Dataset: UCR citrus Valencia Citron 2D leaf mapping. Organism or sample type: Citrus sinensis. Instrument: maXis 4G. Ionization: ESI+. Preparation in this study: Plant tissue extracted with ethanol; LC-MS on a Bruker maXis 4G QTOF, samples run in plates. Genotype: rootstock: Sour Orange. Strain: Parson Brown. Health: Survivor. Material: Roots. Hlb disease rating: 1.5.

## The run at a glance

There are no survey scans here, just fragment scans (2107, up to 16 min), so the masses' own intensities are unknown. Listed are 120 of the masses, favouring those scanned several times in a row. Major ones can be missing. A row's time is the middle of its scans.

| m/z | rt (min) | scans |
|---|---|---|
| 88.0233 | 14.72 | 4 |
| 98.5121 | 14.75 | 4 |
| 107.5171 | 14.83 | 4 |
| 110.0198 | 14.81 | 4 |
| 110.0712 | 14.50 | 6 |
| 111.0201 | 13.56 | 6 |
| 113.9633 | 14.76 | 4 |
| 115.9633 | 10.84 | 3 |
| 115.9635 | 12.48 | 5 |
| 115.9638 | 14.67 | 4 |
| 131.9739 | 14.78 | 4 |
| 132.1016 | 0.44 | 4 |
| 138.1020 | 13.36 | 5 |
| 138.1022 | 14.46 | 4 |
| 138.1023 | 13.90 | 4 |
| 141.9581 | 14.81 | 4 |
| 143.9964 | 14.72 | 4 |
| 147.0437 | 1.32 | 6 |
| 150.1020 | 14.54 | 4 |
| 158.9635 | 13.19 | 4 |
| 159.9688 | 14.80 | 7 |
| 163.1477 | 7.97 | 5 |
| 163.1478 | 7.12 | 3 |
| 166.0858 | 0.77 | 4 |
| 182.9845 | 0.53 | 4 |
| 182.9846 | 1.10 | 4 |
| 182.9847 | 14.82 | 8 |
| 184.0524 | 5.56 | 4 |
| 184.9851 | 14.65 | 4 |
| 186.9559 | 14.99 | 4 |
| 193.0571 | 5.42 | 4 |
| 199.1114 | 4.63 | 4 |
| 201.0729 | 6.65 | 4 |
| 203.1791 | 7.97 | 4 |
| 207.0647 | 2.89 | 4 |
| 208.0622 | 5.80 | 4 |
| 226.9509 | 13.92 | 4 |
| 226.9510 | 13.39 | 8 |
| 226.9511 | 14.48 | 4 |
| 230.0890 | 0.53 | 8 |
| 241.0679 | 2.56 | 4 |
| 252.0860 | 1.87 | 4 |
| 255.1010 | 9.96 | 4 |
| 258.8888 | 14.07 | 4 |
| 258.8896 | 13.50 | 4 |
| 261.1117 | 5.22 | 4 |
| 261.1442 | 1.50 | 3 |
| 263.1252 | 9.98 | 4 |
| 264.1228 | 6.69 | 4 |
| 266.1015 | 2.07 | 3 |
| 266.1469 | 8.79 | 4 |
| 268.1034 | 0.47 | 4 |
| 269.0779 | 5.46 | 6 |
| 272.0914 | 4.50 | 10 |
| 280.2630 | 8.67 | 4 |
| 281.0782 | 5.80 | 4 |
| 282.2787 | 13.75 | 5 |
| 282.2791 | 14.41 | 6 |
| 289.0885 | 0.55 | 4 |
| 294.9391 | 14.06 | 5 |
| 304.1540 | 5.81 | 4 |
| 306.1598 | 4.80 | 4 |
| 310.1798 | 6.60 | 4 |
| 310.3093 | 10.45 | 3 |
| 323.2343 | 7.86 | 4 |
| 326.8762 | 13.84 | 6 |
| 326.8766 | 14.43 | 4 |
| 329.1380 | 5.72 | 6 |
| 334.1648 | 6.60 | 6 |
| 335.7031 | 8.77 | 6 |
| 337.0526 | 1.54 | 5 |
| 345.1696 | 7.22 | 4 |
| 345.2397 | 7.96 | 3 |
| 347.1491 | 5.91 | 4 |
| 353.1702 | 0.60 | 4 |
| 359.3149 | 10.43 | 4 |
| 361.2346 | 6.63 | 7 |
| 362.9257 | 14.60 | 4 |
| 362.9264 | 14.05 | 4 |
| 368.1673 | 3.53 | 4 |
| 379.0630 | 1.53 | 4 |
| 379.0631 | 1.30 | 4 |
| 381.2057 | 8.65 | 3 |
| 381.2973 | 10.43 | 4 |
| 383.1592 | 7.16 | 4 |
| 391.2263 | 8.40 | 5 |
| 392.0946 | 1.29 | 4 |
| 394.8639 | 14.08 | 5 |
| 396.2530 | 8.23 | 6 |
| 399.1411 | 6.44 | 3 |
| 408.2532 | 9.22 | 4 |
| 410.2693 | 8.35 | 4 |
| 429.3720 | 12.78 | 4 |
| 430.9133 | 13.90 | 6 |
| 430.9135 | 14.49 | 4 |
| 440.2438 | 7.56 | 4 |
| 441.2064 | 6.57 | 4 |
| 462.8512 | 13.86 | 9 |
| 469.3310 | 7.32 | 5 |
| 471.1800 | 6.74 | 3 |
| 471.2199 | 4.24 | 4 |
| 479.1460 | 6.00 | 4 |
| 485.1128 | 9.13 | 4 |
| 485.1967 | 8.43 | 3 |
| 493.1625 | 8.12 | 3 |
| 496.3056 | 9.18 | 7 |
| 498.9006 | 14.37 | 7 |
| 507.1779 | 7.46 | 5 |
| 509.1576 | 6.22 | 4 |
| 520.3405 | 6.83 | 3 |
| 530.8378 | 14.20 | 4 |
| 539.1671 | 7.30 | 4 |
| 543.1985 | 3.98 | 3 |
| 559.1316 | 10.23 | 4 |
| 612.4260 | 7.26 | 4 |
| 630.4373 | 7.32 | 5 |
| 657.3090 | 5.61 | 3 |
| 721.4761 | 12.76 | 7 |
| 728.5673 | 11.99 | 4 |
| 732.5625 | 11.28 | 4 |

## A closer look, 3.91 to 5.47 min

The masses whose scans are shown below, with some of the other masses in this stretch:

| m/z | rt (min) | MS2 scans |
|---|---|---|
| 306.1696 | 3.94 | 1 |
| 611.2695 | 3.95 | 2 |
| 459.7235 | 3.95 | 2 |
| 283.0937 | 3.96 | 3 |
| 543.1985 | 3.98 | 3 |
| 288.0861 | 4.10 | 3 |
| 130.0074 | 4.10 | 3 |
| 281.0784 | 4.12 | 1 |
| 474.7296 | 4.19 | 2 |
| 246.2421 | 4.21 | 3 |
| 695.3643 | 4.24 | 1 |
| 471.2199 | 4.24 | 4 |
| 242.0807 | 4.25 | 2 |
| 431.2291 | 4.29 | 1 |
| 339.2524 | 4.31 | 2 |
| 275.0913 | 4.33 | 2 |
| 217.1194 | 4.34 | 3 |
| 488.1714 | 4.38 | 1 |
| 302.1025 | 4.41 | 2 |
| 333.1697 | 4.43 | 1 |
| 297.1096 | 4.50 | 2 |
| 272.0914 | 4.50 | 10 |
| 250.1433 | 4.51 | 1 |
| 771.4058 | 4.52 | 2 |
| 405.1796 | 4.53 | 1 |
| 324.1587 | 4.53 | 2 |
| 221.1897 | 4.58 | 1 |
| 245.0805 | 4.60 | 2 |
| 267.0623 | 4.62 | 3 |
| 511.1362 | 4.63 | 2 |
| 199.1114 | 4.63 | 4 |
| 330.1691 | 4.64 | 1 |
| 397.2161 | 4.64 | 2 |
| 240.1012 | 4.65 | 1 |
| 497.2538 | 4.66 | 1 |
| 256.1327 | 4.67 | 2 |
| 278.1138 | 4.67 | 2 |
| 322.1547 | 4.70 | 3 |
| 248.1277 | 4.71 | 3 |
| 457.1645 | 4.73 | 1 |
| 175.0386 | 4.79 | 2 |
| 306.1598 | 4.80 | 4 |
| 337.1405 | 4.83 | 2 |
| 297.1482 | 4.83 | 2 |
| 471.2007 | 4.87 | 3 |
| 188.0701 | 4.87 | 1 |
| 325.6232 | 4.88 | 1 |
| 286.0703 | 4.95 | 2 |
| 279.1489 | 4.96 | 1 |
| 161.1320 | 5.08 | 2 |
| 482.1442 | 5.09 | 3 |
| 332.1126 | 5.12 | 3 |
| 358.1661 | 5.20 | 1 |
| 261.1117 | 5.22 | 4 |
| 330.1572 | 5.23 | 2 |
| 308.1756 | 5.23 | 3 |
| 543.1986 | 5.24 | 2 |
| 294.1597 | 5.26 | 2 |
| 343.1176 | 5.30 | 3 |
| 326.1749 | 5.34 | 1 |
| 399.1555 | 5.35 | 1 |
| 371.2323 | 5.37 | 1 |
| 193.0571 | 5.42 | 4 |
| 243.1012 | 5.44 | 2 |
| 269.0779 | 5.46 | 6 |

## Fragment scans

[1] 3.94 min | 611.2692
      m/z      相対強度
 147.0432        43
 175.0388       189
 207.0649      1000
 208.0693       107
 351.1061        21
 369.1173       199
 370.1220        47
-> Best ion formula, uncertain: C30H43O13+. Estimated probability 0.61.
Possible structures for C30H42O13 [M+H]+ (probability):
- COc1cc(C=CC(=O)OCC2OC(OC3CC(C)(C)C4(C=CC(C)O)OC4(C)C3O)C(O)C(O)C2O)cc(OC)c1O (in silico), p=0.07
- COc1cc(C=CC(=O)OCC2OC(OC3CC(C)C(O)(C=CC(=O)CO)C(C)(C)C3)C(O)C(O)C2O)cc(OC)c1O (in silico), p=0.03
- something else, p=0.90
Annotated peaks:
- 147.0432 = C9H7O2+
- 175.0388 = C10H7O3+
- 207.0649 = C11H11O4+
- 369.1173 = C17H21O9+

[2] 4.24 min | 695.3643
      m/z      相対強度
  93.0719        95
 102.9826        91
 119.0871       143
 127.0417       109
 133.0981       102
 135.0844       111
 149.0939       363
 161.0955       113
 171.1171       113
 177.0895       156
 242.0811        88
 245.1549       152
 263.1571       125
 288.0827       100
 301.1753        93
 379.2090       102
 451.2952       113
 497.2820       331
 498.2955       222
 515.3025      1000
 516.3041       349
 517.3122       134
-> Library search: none. No confident formula. Losses from the precursor: C6H12O6 to 515.3025. Low-mass fragments fit 171.1171 C13H15+.

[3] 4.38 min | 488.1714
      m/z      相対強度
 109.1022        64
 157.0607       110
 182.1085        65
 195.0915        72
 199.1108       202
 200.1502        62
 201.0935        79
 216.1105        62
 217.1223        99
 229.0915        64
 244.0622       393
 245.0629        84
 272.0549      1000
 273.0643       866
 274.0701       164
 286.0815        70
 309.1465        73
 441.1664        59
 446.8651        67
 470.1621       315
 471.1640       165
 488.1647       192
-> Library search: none. Formula candidates: C20H30N3O9S+ 0.08. Losses from the precursor: H2O to 470.1621. Low-mass fragments fit 109.1022 C8H13+.

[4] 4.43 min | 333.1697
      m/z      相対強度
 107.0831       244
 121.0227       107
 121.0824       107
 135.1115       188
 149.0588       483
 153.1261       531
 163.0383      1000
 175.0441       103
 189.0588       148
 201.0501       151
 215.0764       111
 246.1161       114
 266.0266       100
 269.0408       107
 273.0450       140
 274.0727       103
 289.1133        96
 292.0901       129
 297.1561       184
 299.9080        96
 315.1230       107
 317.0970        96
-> Best ion formula, uncertain: C19H25O5+.

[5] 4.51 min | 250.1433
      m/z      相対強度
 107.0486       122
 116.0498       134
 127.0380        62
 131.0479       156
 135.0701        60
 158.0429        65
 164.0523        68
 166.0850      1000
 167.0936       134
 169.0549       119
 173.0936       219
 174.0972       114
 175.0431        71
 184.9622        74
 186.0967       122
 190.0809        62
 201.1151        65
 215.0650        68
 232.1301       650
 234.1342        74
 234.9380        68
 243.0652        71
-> Best ion formula, uncertain: C14H20NO3+. This scan alone may not settle the call. Estimated probability 0.86.
Annotated peaks:
- 107.0486 = C7H7O+ (C7H13NO2 lost)
- 116.0498 = C8H6N+ (C6H14O3 lost)
- 127.0380 = C6H7O3+ (C8H13N lost)
- 131.0479 = C9H7O+ (C5H13NO2 lost)
- 166.0850 = C9H12NO2+ (C5H8O lost)

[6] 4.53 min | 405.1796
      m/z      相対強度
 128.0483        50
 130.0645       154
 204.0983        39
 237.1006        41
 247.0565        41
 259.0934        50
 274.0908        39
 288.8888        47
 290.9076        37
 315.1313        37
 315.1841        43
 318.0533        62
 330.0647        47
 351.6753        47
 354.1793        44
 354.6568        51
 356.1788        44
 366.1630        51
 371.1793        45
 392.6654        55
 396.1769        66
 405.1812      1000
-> Best ion formula, uncertain: C24H25N2O4+. This scan alone may not settle the call.

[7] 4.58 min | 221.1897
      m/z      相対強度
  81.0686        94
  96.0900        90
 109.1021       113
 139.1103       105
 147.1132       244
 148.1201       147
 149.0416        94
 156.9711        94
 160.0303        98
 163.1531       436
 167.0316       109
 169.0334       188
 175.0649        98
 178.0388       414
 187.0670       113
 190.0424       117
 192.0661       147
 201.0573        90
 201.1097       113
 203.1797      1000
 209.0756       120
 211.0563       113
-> Ion formula C15H25O+; adduct and structure open. Some main peaks are unassigned, so the spectrum may be mixed.

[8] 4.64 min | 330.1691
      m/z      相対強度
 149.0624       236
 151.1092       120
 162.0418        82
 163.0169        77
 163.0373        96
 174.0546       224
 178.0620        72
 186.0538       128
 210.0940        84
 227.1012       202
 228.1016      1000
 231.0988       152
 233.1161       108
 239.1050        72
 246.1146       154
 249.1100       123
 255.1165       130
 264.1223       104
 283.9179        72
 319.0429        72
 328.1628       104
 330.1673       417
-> Best ion formula, uncertain: C19H24NO4+. Estimated probability 0.67.
Annotated peaks:
- 163.0373 = C9H7O3+ (C10H17NO lost)
- 174.0546 = C10H8NO2+ (C9H16O2 lost)
- 186.0538 = C11H8NO2+ (C8H16O2 lost)
- 228.1016 = C14H14NO2+ (C5H10O2 lost)
- 233.1161 = C14H17O3+ (C5H7NO lost)
- 239.1050 = C16H15O2+ (C3H9NO2 lost)
- 246.1146 = C14H16NO3+ (C5H8O lost)
- 249.1100 = C14H17O4+ (C5H7N lost)
- 264.1223 = C14H18NO4+ (C5H6 lost)
- 330.1673 = C19H24NO4+ (precursor)

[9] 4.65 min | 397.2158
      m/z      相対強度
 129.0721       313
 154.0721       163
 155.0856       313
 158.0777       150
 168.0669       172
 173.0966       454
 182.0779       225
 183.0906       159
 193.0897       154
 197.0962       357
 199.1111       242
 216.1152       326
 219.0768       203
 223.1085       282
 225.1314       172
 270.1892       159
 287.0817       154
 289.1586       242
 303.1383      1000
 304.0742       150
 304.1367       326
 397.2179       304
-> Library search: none. Formula candidates: C20H33N2O4S+ 0.19. Low-mass fragments fit 155.0856 C12H11+.

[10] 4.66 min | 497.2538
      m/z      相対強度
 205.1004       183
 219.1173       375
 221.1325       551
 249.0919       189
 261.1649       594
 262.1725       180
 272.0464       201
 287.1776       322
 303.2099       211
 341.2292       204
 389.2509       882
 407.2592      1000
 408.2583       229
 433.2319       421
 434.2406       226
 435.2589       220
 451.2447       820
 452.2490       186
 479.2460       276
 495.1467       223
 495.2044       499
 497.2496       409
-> Best ion formula, uncertain: C29H37O7+. Estimated probability 0.88.
Annotated peaks:
- 205.1004 = C16H13+
- 219.1173 = C17H15+
- 221.1325 = C17H17+
- 249.0919 = C17H13O2+
- 261.1649 = C20H21+
- 287.1776 = C22H23+
- 303.2099 = C23H27+ (C6H10O7 lost)
- 407.2592 = C27H35O3+ (C2H2O4 lost)
- 451.2447 = C28H35O5+ (CH2O2 lost)
- 479.2460 = C29H35O6+ (H2O lost)
- 497.2496 = C29H37O7+ (precursor)

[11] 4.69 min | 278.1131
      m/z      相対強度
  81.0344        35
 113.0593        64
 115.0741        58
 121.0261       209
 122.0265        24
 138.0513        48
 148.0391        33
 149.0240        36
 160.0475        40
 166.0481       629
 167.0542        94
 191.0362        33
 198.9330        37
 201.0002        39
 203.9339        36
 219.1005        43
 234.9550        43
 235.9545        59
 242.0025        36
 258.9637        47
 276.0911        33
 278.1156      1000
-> Best ion formula, uncertain: C16H17NNaO2+. Another ion of the same compound would help confirm this.

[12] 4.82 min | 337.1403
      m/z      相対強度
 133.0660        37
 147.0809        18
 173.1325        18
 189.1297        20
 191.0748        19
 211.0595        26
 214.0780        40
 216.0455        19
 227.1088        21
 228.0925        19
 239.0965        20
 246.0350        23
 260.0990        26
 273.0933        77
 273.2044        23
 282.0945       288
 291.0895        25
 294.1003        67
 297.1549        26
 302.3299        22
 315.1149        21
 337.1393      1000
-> Ion formula C19H22NaO4+; adduct and structure open. Another ion of the same compound would help confirm this.

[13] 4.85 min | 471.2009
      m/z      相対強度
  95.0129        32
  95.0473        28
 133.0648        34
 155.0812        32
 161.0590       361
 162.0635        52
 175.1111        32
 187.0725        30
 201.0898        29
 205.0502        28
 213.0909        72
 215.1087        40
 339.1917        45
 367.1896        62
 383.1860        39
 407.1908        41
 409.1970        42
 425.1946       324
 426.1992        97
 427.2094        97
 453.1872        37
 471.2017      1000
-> [M+H]+ of C26H30O8. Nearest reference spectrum Limonin, CC1(C)OC2CC(=O)OCC23C1CC(=O)C1(C)C3CCC2(C)C(c3ccoc3)OC(=O)C3OC321; the fit is partial, so an isomer is as likely.
Annotated peaks:
- 95.0129 = C5H3O2+
- 133.0648 = C9H9O+
- 161.0590 = C10H9O2+
- 201.0898 = C13H13O2+
- 205.0502 = C11H9O4+
- 213.0909 = C14H13O2+
- 367.1896 = C23H27O4+ (C3H4O4 lost)
- 383.1860 = C23H27O5+ (C3H4O3 lost)
- 409.1970 = C25H29O5+ (CH2O3 lost)
- 425.1946 = C25H29O6+ (CH2O2 lost)
- 427.2094 = C25H31O6+ (CO2 lost)
- 453.1872 = C26H29O7+ (H2O lost)
- 471.2017 = C26H31O8+ (precursor)

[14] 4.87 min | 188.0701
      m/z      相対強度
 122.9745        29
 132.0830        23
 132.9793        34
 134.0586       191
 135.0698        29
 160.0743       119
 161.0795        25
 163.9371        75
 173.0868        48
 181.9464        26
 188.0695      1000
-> Best ion formula, uncertain: C11H10NO2+. Estimated probability 0.73.
Annotated peaks:
- 134.0586 = C8H8NO+ (C3H2O lost)
- 160.0743 = C10H10NO+ (CO lost)
- 188.0695 = C11H10NO2+ (precursor)

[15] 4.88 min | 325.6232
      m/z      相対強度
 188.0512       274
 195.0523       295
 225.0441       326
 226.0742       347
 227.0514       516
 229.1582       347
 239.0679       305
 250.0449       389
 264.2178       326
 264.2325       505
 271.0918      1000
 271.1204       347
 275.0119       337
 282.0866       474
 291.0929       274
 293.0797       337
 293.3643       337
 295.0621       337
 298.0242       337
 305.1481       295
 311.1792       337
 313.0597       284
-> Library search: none. No confident formula.

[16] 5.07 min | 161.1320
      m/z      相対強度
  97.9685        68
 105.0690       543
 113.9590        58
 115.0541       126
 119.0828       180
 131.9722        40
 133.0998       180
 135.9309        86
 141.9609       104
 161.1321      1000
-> Ion formula C12H17+; adduct and structure open. Estimated probability 0.99.
Annotated peaks:
- 105.0690 = C8H9+ (C4H8 lost)
- 133.0998 = C10H13+ (C2H4 lost)
- 161.1321 = C12H17+ (precursor)

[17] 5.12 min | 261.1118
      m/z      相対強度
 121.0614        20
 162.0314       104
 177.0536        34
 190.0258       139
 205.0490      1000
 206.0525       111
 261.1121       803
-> Ion C15H17O4+, likely [M+H]+ of C15H16O4; structure open. Estimated probability 0.97.
Annotated peaks:
- 205.0490 = C11H9O4+ (C4H8 lost)
- 261.1121 = C15H17O4+ (precursor)

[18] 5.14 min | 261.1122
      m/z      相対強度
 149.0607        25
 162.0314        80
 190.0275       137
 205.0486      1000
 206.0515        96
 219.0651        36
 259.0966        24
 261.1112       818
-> Ion formula C15H17O4+; adduct and structure open. Estimated probability 1.00.
Annotated peaks:
- 205.0486 = C11H9O4+ (C4H8 lost)
- 261.1112 = C15H17O4+ (precursor)

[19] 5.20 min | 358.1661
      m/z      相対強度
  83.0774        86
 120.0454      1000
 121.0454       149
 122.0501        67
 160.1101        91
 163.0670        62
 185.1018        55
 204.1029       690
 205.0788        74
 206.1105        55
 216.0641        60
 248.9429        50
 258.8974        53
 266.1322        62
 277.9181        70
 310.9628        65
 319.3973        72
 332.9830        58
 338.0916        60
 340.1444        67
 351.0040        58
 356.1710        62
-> Best ion formula, uncertain: C20H24NO5+. Estimated probability 0.60.
Annotated peaks:
- 120.0454 = C7H6NO+
- 204.1029 = C12H14NO2+ (C8H10O3 lost)
- 216.0641 = C12H10NO3+ (C8H14O2 lost)

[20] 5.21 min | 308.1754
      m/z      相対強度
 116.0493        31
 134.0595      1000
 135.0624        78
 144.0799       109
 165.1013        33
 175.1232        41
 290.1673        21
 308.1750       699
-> Likely Evodiamide, CNc1ccccc1C(=O)N(C)CCc1c[nH]c2ccccc12 (C19H21N3O, [M+H]+). Estimated probability 0.74.
Possible structures for C19H21N3O [M+H]+ (probability):
- Evodiamide, CNc1ccccc1C(=O)N(C)CCc1c[nH]c2ccccc12, p=0.74
- something else, p=0.26
Annotated peaks:
- 134.0595 = C8H8NO+ (C11H14N2 lost)
- 144.0799 = C10H10N+ (C9H12N2O lost)
- 175.1232 = C11H15N2+ (C8H7NO lost)
- 308.1750 = C19H22N3O+ (precursor)

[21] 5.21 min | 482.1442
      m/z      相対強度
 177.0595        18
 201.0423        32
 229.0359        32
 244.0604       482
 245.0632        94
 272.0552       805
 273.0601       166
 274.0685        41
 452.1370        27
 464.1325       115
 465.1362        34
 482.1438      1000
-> Ion C25H24NO9+, likely [M+H]+ of C25H23NO9; structure open. Estimated probability 0.96. Likely class: Benzodioxanes.
Annotated peaks:
- 244.0604 = C13H10NO4+
- 272.0552 = C14H10NO5+
- 464.1325 = C25H22NO8+ (H2O lost)
- 482.1438 = C25H24NO9+ (precursor)

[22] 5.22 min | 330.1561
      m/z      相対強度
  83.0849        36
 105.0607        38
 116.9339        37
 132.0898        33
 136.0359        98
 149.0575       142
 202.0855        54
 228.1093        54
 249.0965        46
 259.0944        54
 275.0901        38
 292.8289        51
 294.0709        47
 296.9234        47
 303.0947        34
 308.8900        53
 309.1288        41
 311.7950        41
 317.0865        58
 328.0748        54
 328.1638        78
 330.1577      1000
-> Elutes with scan 20, and the two masses fit one molecule, C19H21N3O, as [M+H]+ there and [M+Na]+ here. The ion is then C19H21N3NaO+.

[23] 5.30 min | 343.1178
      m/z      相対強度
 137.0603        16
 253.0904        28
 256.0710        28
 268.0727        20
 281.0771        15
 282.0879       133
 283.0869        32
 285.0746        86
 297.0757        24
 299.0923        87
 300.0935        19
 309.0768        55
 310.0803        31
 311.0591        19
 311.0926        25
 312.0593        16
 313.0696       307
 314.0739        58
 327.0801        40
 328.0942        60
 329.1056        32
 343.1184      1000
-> [M+H]+ of C19H18O6. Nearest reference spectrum Scutellarein tetramethyl ether, COc1ccc(-c2cc(=O)c3c(OC)c(OC)c(OC)cc3o2)cc1; the fit is partial, so an isomer is as likely.
Annotated peaks:
- 285.0746 = C16H13O5+ (C3H6O lost)
- 297.0757 = C17H13O5+ (C2H6O lost)
- 299.0923 = C17H15O5+ (C2H4O lost)
- 309.0768 = C18H13O5+
- 311.0926 = C18H15O5+ (CH4O lost)
- 313.0696 = C17H13O6+ (C2H6 lost)
- 343.1184 = C19H19O6+ (precursor)

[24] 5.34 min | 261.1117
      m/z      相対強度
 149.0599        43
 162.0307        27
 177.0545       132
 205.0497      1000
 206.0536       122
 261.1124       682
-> Ion formula C15H17O4+; adduct and structure open. Estimated probability 1.00. Likely class: Coumarins and derivatives.
Annotated peaks:
- 149.0599 = C9H9O2+ (C6H8O2 lost)
- 177.0545 = C10H9O3+ (C5H8O lost)
- 205.0497 = C11H9O4+ (C4H8 lost)

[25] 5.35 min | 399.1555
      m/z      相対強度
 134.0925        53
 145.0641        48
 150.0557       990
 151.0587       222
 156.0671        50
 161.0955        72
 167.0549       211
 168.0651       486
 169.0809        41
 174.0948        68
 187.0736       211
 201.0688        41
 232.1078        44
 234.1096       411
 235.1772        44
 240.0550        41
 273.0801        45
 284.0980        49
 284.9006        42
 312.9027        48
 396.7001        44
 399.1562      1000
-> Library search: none. Formula candidates: C21H23N2O6+ 0.56. The first would be C21H22N2O6 as [M+H]+. Assuming C21H23N2O6+: peaks explained: 201.0688 C16H9+, 187.0736 C12H11O2+, 169.0809 C4H13N2O5+, 168.0651 C8H10NO3+, 167.0549 C5H11O6+, 161.0955 C11H13O+, 150.0557 C8H8NO2+, 145.0641 C10H9O+.

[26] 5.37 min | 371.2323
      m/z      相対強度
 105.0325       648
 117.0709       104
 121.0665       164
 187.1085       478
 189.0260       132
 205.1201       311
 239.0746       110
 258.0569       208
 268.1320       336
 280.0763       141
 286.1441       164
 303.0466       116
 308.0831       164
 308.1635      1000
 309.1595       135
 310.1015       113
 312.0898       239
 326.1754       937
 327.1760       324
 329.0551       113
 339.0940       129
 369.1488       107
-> Best ion formula, uncertain: C22H31N2O3+. Estimated probability 0.58.
Annotated peaks:
- 105.0325 = C7H5O+
- 117.0709 = C9H9+
- 187.1085 = C8H15N2O3+ (C14H16 lost)
- 268.1320 = C17H18NO2+ (C5H13NO lost)
- 286.1441 = C17H20NO3+ (C5H11N lost)
- 308.1635 = C20H22NO2+
- 309.1595 = C19H21N2O2+
- 326.1754 = C20H24NO3+ (C2H7N lost)

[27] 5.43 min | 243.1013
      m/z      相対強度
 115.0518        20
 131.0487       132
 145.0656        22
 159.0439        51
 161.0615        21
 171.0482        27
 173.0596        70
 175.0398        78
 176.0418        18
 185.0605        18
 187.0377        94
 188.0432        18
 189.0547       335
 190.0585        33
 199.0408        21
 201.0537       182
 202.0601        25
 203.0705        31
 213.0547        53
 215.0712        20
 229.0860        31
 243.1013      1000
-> Ion formula C15H15O3+; adduct and structure open. Estimated probability 1.00.
Annotated peaks:
- 131.0487 = C9H7O+ (C6H8O2 lost)
- 145.0656 = C10H9O+ (C5H6O2 lost)
- 159.0439 = C10H7O2+ (C5H8O lost)
- 173.0596 = C11H9O2+ (C4H6O lost)
- 175.0398 = C10H7O3+ (C5H8 lost)
- 185.0605 = C12H9O2+ (C3H6O lost)
- 187.0377 = C11H7O3+ (C4H8 lost)
- 189.0547 = C11H9O3+ (C4H6 lost)
- 201.0537 = C12H9O3+ (C3H6 lost)
- 203.0705 = C12H11O3+ (C3H4 lost)
- 213.0547 = C13H9O3+ (C2H6 lost)
- 215.0712 = C13H11O3+ (C2H4 lost)
- 229.0860 = C14H13O3+ (CH2 lost)
- 243.1013 = C15H15O3+ (precursor)

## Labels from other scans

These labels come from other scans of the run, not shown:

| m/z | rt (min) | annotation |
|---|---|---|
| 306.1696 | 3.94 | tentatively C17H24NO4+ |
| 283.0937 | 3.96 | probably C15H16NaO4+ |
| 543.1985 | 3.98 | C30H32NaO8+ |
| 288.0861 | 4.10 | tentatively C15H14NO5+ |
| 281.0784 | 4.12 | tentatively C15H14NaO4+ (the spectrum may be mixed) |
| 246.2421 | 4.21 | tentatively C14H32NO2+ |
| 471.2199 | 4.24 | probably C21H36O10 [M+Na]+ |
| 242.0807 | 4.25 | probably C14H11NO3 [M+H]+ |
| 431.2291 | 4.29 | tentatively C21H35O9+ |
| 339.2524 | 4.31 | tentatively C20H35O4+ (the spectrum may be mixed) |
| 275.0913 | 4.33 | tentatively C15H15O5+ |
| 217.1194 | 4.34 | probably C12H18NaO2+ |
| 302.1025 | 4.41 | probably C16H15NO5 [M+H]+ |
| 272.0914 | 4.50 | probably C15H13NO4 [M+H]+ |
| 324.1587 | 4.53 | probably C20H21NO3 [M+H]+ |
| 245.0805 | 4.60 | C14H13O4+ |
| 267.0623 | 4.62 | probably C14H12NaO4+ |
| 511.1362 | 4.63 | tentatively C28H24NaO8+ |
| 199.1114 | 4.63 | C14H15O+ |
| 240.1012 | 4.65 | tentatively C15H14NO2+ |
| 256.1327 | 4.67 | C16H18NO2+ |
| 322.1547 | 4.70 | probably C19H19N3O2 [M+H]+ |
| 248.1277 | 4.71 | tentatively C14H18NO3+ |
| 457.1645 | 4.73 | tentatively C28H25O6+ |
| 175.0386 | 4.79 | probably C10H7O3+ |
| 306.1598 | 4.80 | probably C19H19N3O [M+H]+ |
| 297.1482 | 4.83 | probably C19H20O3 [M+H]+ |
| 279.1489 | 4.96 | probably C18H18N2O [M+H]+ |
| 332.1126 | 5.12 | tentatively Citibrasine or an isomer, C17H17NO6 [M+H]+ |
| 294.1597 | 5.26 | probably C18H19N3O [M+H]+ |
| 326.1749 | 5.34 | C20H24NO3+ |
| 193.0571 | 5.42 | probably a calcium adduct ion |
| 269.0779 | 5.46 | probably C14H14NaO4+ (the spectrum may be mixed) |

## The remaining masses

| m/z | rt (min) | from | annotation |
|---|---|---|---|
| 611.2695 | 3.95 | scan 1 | tentatively C30H43O13+ |
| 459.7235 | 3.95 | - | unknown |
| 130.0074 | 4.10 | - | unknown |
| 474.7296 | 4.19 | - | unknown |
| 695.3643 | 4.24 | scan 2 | unknown |
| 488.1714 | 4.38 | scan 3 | unknown |
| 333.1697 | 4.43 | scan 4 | tentatively C19H25O5+ |
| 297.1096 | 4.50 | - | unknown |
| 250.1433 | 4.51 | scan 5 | tentatively C14H20NO3+ |
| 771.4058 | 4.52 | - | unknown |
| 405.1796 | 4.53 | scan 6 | tentatively C24H25N2O4+ |
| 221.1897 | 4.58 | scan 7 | probably C15H25O+ (the spectrum may be mixed) |
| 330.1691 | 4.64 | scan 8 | tentatively C19H24NO4+ |
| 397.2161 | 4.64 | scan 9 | unknown |
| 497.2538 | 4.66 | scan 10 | tentatively C29H37O7+ |
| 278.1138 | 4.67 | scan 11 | tentatively C16H17NNaO2+ |
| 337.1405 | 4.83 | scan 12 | probably C19H22NaO4+ |
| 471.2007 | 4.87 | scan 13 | tentatively Limonin or an isomer, C26H30O8 [M+H]+ |
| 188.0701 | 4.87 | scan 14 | tentatively C11H10NO2+ |
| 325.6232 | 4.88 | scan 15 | unknown |
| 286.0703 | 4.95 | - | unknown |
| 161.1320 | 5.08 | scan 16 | C12H17+ |
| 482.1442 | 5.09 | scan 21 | probably C25H23NO9 [M+H]+ |
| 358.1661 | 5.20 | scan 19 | tentatively C20H24NO5+ |
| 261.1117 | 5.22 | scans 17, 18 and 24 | probably C15H16O4 [M+H]+ |
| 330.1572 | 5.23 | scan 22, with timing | probably [M+Na]+ of the molecule that gives 308.1756 (likely Evodiamide) |
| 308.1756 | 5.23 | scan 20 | likely Evodiamide, C19H21N3O [M+H]+ |
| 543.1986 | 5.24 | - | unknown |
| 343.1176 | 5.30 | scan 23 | tentatively Scutellarein tetramethyl ether or an isomer, C19H18O6 [M+H]+ |
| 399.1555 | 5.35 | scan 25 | unknown |
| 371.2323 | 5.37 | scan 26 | tentatively C22H31N2O3+ |
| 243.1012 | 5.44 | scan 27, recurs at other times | C15H15O3+ (perhaps background, or a peak's tail) |

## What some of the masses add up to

- At 5.23 min, 2 masses probably come from one molecule, likely Evodiamide (C19H21N3O): 308.1756 [M+H]+ and 330.1572 [M+Na]+.